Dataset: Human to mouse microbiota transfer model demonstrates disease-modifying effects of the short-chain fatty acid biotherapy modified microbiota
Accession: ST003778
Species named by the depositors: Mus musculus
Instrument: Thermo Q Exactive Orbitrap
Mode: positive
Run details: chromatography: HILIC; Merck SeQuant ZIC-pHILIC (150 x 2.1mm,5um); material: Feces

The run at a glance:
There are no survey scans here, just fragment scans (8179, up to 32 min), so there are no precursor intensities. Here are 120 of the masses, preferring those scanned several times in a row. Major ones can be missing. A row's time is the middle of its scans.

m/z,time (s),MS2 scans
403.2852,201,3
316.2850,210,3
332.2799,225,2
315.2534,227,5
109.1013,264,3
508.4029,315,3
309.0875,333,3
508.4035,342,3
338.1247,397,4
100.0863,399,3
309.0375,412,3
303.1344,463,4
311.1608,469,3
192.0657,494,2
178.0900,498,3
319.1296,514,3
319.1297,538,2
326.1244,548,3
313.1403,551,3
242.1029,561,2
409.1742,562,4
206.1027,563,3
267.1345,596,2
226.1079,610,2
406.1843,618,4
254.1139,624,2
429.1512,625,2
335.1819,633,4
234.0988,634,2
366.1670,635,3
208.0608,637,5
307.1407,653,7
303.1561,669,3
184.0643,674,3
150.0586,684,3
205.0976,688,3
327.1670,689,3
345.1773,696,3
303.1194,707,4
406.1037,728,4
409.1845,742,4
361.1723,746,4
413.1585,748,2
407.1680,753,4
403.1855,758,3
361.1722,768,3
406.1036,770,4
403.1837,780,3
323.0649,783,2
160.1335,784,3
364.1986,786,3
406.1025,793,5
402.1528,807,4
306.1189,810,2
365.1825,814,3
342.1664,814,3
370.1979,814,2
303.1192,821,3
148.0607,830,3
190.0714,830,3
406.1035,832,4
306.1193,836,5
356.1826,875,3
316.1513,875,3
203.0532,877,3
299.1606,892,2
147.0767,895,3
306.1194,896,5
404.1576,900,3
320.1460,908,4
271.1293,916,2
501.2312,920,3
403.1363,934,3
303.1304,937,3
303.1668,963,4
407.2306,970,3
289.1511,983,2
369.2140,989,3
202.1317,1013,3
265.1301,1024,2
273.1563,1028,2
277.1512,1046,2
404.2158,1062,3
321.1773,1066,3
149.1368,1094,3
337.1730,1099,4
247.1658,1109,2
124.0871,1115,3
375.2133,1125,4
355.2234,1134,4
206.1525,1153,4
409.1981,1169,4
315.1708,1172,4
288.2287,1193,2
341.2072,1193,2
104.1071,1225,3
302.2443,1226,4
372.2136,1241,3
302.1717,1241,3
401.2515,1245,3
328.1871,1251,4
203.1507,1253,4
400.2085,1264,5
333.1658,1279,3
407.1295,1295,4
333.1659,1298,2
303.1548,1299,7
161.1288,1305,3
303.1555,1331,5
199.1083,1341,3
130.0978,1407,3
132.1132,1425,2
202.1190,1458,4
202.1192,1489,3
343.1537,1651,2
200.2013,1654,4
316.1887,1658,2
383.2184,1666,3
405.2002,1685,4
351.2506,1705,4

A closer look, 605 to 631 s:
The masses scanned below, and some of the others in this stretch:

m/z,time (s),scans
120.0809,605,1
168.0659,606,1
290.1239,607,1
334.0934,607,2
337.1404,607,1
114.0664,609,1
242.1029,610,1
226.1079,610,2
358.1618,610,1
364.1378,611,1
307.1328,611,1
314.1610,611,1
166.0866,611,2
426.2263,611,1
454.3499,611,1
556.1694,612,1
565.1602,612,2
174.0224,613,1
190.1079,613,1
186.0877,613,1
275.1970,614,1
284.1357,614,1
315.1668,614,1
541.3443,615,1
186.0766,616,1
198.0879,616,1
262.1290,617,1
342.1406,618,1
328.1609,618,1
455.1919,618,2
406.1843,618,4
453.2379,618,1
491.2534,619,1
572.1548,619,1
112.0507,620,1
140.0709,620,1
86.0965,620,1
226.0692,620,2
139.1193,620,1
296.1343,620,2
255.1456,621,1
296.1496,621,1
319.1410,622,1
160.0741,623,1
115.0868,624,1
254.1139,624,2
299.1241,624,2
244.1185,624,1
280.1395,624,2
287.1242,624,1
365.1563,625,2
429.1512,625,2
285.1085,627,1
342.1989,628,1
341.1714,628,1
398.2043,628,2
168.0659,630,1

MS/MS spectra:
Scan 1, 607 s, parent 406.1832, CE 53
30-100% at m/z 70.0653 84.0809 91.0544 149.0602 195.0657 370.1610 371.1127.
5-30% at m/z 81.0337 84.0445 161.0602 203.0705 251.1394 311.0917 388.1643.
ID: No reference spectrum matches. No confident formula. Neutral losses: 2 H2O to 370.1610. Small ions: 91.0544 C7H7+, 84.0809 C5H10N+, 84.0445 C4H6NO+, 81.0337 C5H5O+, 70.0653 C4H8N+. Possible markers: 91.0544 (benzyl or tropylium), 84.0809 (lysine or pipecolate immonium), 84.0445 (glutamate or glutamine fragment). The spectrum may be mixed.

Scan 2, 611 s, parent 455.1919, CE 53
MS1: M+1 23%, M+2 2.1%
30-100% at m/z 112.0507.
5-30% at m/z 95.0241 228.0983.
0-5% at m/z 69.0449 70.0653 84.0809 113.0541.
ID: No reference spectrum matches. No confident formula. Small ions: 112.0507 C4H6N3O+, 95.0241 C4H3N2O+.

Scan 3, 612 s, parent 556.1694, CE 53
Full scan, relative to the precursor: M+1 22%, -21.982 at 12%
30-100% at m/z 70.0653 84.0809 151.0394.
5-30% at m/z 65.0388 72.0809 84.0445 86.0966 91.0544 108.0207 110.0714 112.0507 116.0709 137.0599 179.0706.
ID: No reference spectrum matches. Formula candidates: C28H27N3NaO8+, score 0.20. Small ions: 116.0709 C5H10NO2+, 112.0507 C4H6N3O+, 110.0714 C5H8N3+, 91.0544 C7H7+, 86.0966 C5H12N+, 84.0809 C5H10N+, 84.0445 C4H6NO+, 72.0809 C4H10N+, 70.0653 C4H8N+, 65.0388 C5H5+. Possible markers: 84.0809 (lysine or pipecolate immonium), 70.0653 (proline immonium).

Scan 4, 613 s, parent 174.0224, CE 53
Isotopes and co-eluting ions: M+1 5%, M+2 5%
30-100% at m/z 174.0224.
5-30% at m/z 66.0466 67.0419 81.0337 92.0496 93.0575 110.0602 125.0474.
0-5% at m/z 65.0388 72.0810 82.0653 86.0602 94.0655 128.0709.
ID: Composition C6H8NO3S+; not identified further.
Peaks:
  174.0224: C6H8NO3S+ precursor
  125.0474: C6H7NO2+•
  110.0602: C6H8NO+ (loss of O2S)
  94.0655: C6H8N+ (loss of SO3)
  93.0575: C6H7N+•
  92.0496: C6H6N+ (loss of H2O3S)
  86.0602: C4H8NO+ (loss of C2O2S)
  82.0653: C5H8N+ (loss of CO3S)
  81.0337: C5H5O+ (loss of CH3NO2S)
  65.0388: C5H5+

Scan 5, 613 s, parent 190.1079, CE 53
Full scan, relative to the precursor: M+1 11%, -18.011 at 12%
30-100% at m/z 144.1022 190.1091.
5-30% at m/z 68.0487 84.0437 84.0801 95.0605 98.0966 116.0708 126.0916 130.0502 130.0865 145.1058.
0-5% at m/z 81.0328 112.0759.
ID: Composition C8H16NO4+; not identified further.
Peaks:
  190.1091: C8H16NO4+ precursor
  144.1022: C7H14NO2+ (loss of CH2O2)
  130.0865: C6H12NO2+ (loss of C2H4O2)
  130.0502: C5H8NO3+ (loss of C3H8O)
  126.0916: C7H12NO+ (loss of CH2O2 + H2O)
  116.0708: C5H10NO2+ (loss of C3H6O2)
  112.0759: C6H10NO+ (loss of C2H6O3)
  98.0966: C6H12N+ (loss of C2H4O4)
  84.0801: C5H10N+
  84.0437: C4H6NO+
  81.0328: C5H5O+
  68.0487: C4H6N+

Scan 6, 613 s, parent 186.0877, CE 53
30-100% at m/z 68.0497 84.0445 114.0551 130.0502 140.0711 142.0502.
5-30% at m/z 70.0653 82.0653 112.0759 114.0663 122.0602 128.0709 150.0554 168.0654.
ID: Composition C7H12N3O3+; not identified further.
Peaks:
  142.0502: C6H8NO3+ (loss of CH4N2)
  130.0502: C5H8NO3+ (loss of C2H4N2)
  128.0709: C6H10NO2+ (loss of CH2N2O)
  114.0663: C4H8N3O+ (loss of C3H4O2)
  114.0551: C5H8NO2+ (loss of C2H4N2O)
  112.0759: C6H10NO+ (loss of CH2N2O2)
  84.0445: C4H6NO+
  82.0653: C5H8N+
  70.0653: C4H8N+
  68.0497: C4H6N+

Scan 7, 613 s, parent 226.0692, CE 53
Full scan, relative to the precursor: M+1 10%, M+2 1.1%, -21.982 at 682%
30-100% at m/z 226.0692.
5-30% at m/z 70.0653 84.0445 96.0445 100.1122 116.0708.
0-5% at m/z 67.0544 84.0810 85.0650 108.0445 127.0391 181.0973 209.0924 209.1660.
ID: C8H13NNaO5+; most likely C8H13NO5 as [M+Na]+. No structure assigned. Class: Carboxylic acids and derivatives. Another ion of the same compound would help confirm this.
Peaks:
  226.0692: C8H13NNaO5+ precursor
  127.0391: C6H7O3+ (loss of C2H6NNaO2)
  116.0708: C5H10NO2+
  108.0445: C6H6NO+
  96.0445: C5H6NO+
  85.0650: C5H9O+
  84.0810: C5H10N+
  84.0445: C4H6NO+
  70.0653: C4H8N+
  67.0544: C5H7+

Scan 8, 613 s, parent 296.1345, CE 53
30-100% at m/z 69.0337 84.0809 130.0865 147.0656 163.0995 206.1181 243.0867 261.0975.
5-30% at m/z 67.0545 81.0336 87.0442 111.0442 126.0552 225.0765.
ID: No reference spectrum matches. No confident formula. Neutral losses: H2O + NH3 to 261.0975. Small ions: 147.0656 C6H11O4+, 130.0865 C6H12NO2+, 87.0442 C4H7O2+, 84.0809 C5H10N+, 81.0336 C5H5O+, 69.0337 C4H5O+, 67.0545 C5H7+. Possible markers: 84.0809 (lysine or pipecolate immonium). The spectrum may be mixed.

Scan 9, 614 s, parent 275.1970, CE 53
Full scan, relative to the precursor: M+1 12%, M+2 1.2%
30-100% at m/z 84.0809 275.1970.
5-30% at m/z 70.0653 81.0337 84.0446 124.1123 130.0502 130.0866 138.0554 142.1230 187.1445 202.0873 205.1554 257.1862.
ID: C13H27N2O4+; most likely C13H26N2O4 as [M+H]+. No structure assigned. Class: Carboxylic acids and derivatives.
Peaks:
  275.1970: C13H27N2O4+ precursor
  257.1862: C13H25N2O3+ (loss of H2O)
  205.1554: C9H21N2O3+ (loss of C4H6O)
  187.1445: C9H19N2O2+ (loss of C4H8O2)
  142.1230: C8H16NO+
  138.0554: C7H8NO2+
  130.0866: C6H12NO2+
  130.0502: C5H8NO3+
  124.1123: C8H14N+
  84.0809: C5H10N+
  84.0446: C4H6NO+
  81.0337: C5H5O+
  70.0653: C4H8N+

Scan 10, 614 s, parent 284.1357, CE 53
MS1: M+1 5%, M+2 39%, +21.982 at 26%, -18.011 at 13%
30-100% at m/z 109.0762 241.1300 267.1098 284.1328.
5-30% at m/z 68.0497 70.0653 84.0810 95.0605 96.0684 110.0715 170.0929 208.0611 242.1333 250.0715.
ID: Level 4: C11H17N5O4 | [M+H]+.
Peaks:
  284.1328: C11H18N5O4+ precursor
  267.1098: C11H15N4O4+ (loss of NH3)
  241.1300: C10H17N4O3+ (loss of HNCO)
  170.0929: C7H12N3O2+
  110.0715: C5H8N3+
  109.0762: C6H9N2+
  95.0605: C5H7N2+
  84.0810: C5H10N+
  70.0653: C4H8N+
  68.0497: C4H6N+

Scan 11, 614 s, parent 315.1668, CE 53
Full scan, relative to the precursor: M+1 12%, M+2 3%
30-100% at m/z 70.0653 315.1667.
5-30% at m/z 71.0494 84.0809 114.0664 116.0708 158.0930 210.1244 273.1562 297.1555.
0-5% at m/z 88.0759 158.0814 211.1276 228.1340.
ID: Composition C13H23N4O5+; not identified further. Class: Carboxylic acids and derivatives.
Peaks:
  315.1667: C13H23N4O5+ precursor
  297.1555: C13H21N4O4+ (loss of H2O)
  273.1562: C11H21N4O4+ (loss of C2H2O)
  228.1340: C10H18N3O3+ (loss of C3H5NO2)
  210.1244: C10H16N3O2+
  158.0930: C6H12N3O2+
  158.0814: C7H12NO3+
  116.0708: C5H10NO2+
  114.0664: C4H8N3O+
  88.0759: C4H10NO+
  84.0809: C5H10N+
  71.0494: C4H7O+
  70.0653: C4H8N+

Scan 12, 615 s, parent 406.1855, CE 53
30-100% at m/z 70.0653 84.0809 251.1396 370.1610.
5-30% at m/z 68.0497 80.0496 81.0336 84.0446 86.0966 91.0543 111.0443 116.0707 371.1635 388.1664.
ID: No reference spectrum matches. No confident formula. Small ions: 116.0707 C5H10NO2+, 111.0443 C6H7O2+, 91.0543 C7H7+, 86.0966 C5H12N+, 84.0809 C5H10N+, 84.0446 C4H6NO+, 81.0336 C5H5O+, 80.0496 C5H6N+, 70.0653 C4H8N+, 68.0497 C4H6N+. Possible markers: 91.0543 (benzyl or tropylium), 86.0966 (leucine or isoleucine immonium), 84.0809 (lysine or pipecolate immonium). The spectrum may be mixed.

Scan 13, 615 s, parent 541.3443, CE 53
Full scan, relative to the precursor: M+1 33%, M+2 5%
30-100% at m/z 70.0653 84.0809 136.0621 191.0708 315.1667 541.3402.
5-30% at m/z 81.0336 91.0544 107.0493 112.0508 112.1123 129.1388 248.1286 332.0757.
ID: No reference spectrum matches. No confident formula. Small ions: 136.0621 C5H6N5+, 129.1388 C7H17N2+, 112.1123 C7H14N+, 112.0508 C4H6N3O+, 107.0493 C7H7O+, 91.0544 C7H7+, 84.0809 C5H10N+, 81.0336 C5H5O+, 70.0653 C4H8N+. Possible markers: 136.0621 (protonated adenine), 91.0544 (benzyl or tropylium), 84.0809 (lysine or pipecolate immonium).

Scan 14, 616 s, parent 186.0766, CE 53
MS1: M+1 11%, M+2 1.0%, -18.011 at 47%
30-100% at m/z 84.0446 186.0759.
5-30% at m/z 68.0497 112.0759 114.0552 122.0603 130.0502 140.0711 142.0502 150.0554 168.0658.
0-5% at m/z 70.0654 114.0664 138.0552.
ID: Composition C8H12NO4+; not identified further. Class: Carboxylic acids and derivatives.
Peaks:
  186.0759: C8H12NO4+ precursor
  168.0658: C8H10NO3+ (loss of H2O)
  150.0554: C8H8NO2+ (loss of 2 H2O)
  142.0502: C6H8NO3+ (loss of C2H4O)
  140.0711: C7H10NO2+ (loss of CH2O2)
  138.0552: C7H8NO2+ (loss of CH4O2)
  130.0502: C5H8NO3+ (loss of C3H4O)
  122.0603: C7H8NO+ (loss of CH2O2 + H2O)
  114.0552: C5H8NO2+ (loss of C3H4O2)
  112.0759: C6H10NO+ (loss of C2H2O3)
  84.0446: C4H6NO+
  70.0654: C4H8N+
  68.0497: C4H6N+

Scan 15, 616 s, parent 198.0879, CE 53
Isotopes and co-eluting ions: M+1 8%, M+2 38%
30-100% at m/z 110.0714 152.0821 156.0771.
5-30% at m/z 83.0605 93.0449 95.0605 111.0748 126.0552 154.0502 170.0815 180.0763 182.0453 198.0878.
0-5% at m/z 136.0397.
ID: Tentative: N-Acetylhistidine (C8H11N3O3, [M+H]+), CC(=O)NC(Cc1cnc[nH]1)C(=O)O, or a close isomer.
Peaks:
  198.0878: C8H12N3O3+ precursor
  180.0763: C8H10N3O2+ (loss of H2O)
  156.0771: C6H10N3O2+ (loss of C2H2O)
  152.0821: C7H10N3O+ (loss of CH2O2)
  110.0714: C5H8N3+ (loss of C3H4O3)
  95.0605: C5H7N2+
  93.0449: C5H5N2+
  83.0605: C4H7N2+

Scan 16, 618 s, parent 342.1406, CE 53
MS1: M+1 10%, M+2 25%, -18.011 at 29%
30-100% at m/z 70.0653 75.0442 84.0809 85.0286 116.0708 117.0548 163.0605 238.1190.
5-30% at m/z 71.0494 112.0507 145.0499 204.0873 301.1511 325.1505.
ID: Tentative composition C12H24NO10+. This spectrum alone may not be enough to confirm it.
Peaks:
  204.0873: C8H14NO5+
  163.0605: C6H11O5+
  145.0499: C6H9O4+
  117.0548: C5H9O3+
  85.0286: C4H5O2+
  75.0442: C3H7O2+
  71.0494: C4H7O+

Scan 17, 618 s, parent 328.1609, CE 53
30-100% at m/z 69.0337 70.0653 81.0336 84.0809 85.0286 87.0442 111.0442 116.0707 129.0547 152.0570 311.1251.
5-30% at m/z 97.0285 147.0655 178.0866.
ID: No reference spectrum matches. Formula candidates: C12H26NO9+, score 0.72. Assuming C12H26NO9+: assigned ions: 178.0866 C10H12NO2+, 147.0655 C6H11O4+, 129.0547 C6H9O3+, 111.0442 C6H7O2+, 97.0285 C5H5O2+, 87.0442 C4H7O2+, 85.0286 C4H5O2+, 81.0336 C5H5O+, 69.0337 C4H5O+. The spectrum may be mixed.

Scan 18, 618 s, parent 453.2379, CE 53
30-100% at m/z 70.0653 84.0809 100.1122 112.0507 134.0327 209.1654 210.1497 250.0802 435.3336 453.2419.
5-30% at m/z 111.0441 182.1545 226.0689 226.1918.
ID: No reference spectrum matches. No confident formula. Small ions: 112.0507 C4H6N3O+, 111.0441 C6H7O2+, 100.1122 C6H14N+, 84.0809 C5H10N+, 70.0653 C4H8N+. Possible markers: 84.0809 (lysine or pipecolate immonium), 70.0653 (proline immonium). The spectrum may be mixed.

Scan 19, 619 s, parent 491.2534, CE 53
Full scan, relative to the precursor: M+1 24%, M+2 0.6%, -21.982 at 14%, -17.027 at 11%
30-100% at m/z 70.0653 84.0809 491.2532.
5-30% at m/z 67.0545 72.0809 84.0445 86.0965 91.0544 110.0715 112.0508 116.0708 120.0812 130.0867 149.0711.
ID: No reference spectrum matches. No confident formula. Small ions: 130.0867 C6H12NO2+, 120.0812 C8H10N+, 116.0708 C5H10NO2+, 112.0508 C4H6N3O+, 110.0715 C5H8N3+, 91.0544 C7H7+, 86.0965 C5H12N+, 84.0809 C5H10N+, 84.0445 C4H6NO+, 72.0809 C4H10N+, 70.0653 C4H8N+, 67.0545 C5H7+. Possible markers: 110.0715 (histidine immonium), 91.0544 (benzyl or tropylium), 86.0965 (leucine or isoleucine immonium).

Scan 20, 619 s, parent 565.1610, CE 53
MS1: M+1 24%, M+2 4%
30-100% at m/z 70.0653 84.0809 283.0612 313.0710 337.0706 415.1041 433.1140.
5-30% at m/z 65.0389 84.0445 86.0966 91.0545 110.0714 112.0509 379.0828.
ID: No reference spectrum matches. No confident formula. Small ions: 112.0509 C4H6N3O+, 110.0714 C5H8N3+, 91.0545 C7H7+, 86.0966 C5H12N+, 84.0809 C5H10N+, 84.0445 C4H6NO+, 70.0653 C4H8N+, 65.0389 C5H5+. Possible markers: 110.0714 (histidine immonium), 91.0545 (benzyl or tropylium), 86.0966 (leucine or isoleucine immonium).

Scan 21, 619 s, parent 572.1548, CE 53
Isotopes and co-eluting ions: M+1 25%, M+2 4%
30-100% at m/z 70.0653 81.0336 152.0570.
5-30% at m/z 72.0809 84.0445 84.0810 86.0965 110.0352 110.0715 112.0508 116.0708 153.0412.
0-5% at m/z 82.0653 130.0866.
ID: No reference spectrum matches. Formula candidates: C30H23N5NaO6+, score 0.11. Small ions: 116.0708 C5H10NO2+, 112.0508 C4H6N3O+, 110.0715 C5H8N3+, 110.0352 C4H4N3O+, 86.0965 C5H12N+, 84.0810 C5H10N+, 84.0445 C4H6NO+, 81.0336 C5H5O+, 72.0809 C4H10N+, 70.0653 C4H8N+. Possible markers: 84.0810 (lysine or pipecolate immonium), 70.0653 (proline immonium).

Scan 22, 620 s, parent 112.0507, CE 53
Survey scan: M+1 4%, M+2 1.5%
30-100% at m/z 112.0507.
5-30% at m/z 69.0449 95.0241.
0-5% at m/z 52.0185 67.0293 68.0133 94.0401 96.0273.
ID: [M+H]+ of Cytosine (C4H5N3O); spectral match. Nc1ccnc(=O)[nH]1.
Peaks:
  112.0507: C4H6N3O+ precursor
  95.0241: C4H3N2O+ (loss of NH3)
  94.0401: C4H4N3+ (loss of H2O)
  69.0449: C3H5N2+ (loss of HNCO)
  68.0133: C3H2NO+ (loss of CH4N2)
  67.0293: C3H3N2+ (loss of CH3NO)

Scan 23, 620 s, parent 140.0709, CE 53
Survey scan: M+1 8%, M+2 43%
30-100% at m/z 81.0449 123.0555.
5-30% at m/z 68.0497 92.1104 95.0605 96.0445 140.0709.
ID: Tentative composition C7H10NO2+. May be an in-source fragment. Some main peaks are unassigned, so the spectrum may be mixed.

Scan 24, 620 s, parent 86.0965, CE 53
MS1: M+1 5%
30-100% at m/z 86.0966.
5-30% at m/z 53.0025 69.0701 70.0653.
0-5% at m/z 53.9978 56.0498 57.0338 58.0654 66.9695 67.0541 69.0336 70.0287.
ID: C5H12N+; most likely C5H11N as [M+H]+. No structure assigned.

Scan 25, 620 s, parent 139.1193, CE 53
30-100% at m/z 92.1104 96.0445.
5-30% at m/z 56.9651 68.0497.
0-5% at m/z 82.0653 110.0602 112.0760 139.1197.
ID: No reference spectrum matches. No confident formula.

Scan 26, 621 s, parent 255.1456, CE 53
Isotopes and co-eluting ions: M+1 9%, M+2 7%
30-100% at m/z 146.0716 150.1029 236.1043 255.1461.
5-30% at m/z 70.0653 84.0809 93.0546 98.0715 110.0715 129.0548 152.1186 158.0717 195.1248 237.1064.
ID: Tentative composition C11H19N4O3+.
Peaks:
  255.1461: C11H19N4O3+ precursor
  195.1248: C9H15N4O+ (loss of C2H4O2)
  158.0717: C9H8N3+
  152.1186: C8H14N3+
  150.1029: C8H12N3+
  146.0716: C8H8N3+
  129.0548: C6H9O3+
  110.0715: C5H8N3+
  98.0715: C4H8N3+
  93.0546: C3H9O3+
  84.0809: C5H10N+
  70.0653: C4H8N+

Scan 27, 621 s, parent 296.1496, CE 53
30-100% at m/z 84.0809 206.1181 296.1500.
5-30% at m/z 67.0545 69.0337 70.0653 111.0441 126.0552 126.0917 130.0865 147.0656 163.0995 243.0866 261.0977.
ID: Tentative composition C15H22NO5+. The spectrum may be mixed.
Peaks:
  296.1500: C15H22NO5+ precursor
  206.1181: C12H16NO2+ (loss of C3H6O3)
  163.0995: C10H13NO+•
  147.0656: C6H11O4+
  130.0865: C6H12NO2+
  126.0917: C7H12NO+
  126.0552: C6H8NO2+
  111.0441: C6H7O2+
  84.0809: C5H10N+
  70.0653: C4H8N+
  69.0337: C4H5O+
  67.0545: C5H7+

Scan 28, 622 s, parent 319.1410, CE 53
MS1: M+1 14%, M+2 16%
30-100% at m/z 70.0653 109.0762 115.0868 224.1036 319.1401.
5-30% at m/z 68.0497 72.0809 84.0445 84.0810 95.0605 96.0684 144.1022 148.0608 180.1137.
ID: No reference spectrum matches. Formula candidates: C15H19N4O4+, score 0.64. The first would be C15H18N4O4 as [M+H]+. Assuming C15H19N4O4+: assigned product ions: 224.1036 C10H14N3O3+, 180.1137 C9H14N3O+, 148.0608 C5H10NO4+, 144.1022 C7H14NO2+, 115.0868 C5H11N2O+, 109.0762 C6H9N2+, 95.0605 C5H7N2+, 84.0810 C5H10N+, 84.0445 C4H6NO+, 72.0809 C4H10N+, 70.0653 C4H8N+, 68.0497 C4H6N+.

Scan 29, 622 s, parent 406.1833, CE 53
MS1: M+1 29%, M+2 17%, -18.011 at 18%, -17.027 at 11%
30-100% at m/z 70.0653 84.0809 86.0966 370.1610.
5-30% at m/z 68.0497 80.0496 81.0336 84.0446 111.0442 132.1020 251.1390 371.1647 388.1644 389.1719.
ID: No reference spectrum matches. Formula candidates: C16H28N3O9+, score 0.14. Neutral losses: 2 H2O to 370.1610. Small ions: 132.1020 C6H14NO2+, 111.0442 C6H7O2+, 86.0966 C5H12N+, 84.0809 C5H10N+, 84.0446 C4H6NO+, 81.0336 C5H5O+, 80.0496 C5H6N+, 70.0653 C4H8N+, 68.0497 C4H6N+. Possible markers: 86.0966 (leucine or isoleucine immonium), 84.0809 (lysine or pipecolate immonium), 84.0446 (glutamate or glutamine fragment).

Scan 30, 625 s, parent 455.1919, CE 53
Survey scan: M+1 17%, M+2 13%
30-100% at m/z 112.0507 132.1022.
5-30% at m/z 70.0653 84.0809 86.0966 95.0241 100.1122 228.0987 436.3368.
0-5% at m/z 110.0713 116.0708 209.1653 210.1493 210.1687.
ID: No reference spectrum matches. No confident formula. Small ions: 132.1022 C6H14NO2+, 112.0507 C4H6N3O+, 100.1122 C6H14N+, 95.0241 C4H3N2O+, 86.0966 C5H12N+, 84.0809 C5H10N+, 70.0653 C4H8N+. Possible markers: 86.0966 (leucine or isoleucine immonium), 84.0809 (lysine or pipecolate immonium), 70.0653 (proline immonium).

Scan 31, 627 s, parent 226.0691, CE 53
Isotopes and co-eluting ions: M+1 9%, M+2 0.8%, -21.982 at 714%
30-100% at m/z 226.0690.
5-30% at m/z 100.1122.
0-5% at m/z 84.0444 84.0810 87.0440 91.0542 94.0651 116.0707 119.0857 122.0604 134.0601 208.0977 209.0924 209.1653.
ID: Composition C8H13NNaO5+; not identified further. Another ion of the same compound would help confirm this.

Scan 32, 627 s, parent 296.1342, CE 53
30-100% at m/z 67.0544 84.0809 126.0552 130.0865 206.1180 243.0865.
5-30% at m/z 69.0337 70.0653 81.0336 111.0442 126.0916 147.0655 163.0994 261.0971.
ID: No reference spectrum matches. No confident formula. Small ions: 147.0655 C6H11O4+, 130.0865 C6H12NO2+, 126.0916 C7H12NO+, 84.0809 C5H10N+, 81.0336 C5H5O+, 70.0653 C4H8N+, 69.0337 C4H5O+, 67.0544 C5H7+. Possible markers: 84.0809 (lysine or pipecolate immonium), 70.0653 (proline immonium). The spectrum may be mixed.

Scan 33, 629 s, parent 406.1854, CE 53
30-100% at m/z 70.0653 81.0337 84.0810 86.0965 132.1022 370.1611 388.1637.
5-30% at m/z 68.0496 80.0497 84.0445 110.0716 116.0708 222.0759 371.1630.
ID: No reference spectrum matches. No confident formula. Small ions: 132.1022 C6H14NO2+, 116.0708 C5H10NO2+, 110.0716 C5H8N3+, 86.0965 C5H12N+, 84.0810 C5H10N+, 84.0445 C4H6NO+, 81.0337 C5H5O+, 80.0497 C5H6N+, 70.0653 C4H8N+, 68.0496 C4H6N+. Possible markers: 110.0716 (histidine immonium), 86.0965 (leucine or isoleucine immonium), 84.0810 (lysine or pipecolate immonium). The spectrum may be mixed.

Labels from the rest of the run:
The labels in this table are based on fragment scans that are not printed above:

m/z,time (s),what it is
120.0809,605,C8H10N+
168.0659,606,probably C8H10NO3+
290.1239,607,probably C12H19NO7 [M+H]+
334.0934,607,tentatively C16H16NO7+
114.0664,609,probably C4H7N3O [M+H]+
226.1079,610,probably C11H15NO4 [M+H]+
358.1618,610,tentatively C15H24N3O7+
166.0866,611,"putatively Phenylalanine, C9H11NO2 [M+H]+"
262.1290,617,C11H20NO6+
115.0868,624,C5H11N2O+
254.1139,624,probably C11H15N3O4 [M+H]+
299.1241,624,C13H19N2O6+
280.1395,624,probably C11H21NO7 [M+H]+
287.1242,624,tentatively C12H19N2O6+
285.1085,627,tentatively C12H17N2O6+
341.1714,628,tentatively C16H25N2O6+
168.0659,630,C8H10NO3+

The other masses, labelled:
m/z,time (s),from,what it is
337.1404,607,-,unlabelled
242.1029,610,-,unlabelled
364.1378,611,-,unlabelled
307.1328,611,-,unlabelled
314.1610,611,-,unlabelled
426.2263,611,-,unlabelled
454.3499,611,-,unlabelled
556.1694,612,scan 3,unlabelled
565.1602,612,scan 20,unlabelled
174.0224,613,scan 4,C6H8NO3S+
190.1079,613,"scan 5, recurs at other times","C8H16NO4+ (perhaps background, or a peak's tail)"
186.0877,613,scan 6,C7H12N3O3+
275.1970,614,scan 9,probably C13H26N2O4 [M+H]+
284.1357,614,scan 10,probably C11H17N5O4 [M+H]+
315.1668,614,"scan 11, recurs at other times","C13H23N4O5+ (perhaps background, or a peak's tail)"
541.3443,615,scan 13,unlabelled
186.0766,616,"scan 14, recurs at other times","C8H12NO4+ (perhaps background, or a peak's tail)"
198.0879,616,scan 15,"tentatively N-Acetylhistidine or an isomer, C8H11N3O3 [M+H]+"
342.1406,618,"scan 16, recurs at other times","tentatively C12H24NO10+ (perhaps background, or a peak's tail)"
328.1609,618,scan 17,unlabelled
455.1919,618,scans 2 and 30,unlabelled
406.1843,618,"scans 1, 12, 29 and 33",unlabelled
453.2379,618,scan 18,unlabelled
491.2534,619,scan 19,unlabelled
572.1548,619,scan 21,unlabelled
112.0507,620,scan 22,"putatively Cytosine, C4H5N3O [M+H]+"
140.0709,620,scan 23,tentatively C7H10NO2+ (the spectrum may be mixed)
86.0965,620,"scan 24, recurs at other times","probably C5H11N [M+H]+ (perhaps background, or a peak's tail)"
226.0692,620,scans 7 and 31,probably C8H13NO5 [M+Na]+
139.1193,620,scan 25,unlabelled
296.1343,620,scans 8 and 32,unlabelled
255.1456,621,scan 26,tentatively C11H19N4O3+
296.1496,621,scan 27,tentatively C15H22NO5+ (the spectrum may be mixed)
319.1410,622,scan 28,unlabelled
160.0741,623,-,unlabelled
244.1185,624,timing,probably [M+H-2H2O]+ of the molecule that gives 280.1395 (C11H21NO7)
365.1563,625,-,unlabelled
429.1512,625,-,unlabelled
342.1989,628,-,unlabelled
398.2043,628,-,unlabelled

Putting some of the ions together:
- At 624 s, 2 masses probably come from one molecule, C11H21NO7: 280.1395 [M+H]+ and 244.1185 [M+H-2H2O]+.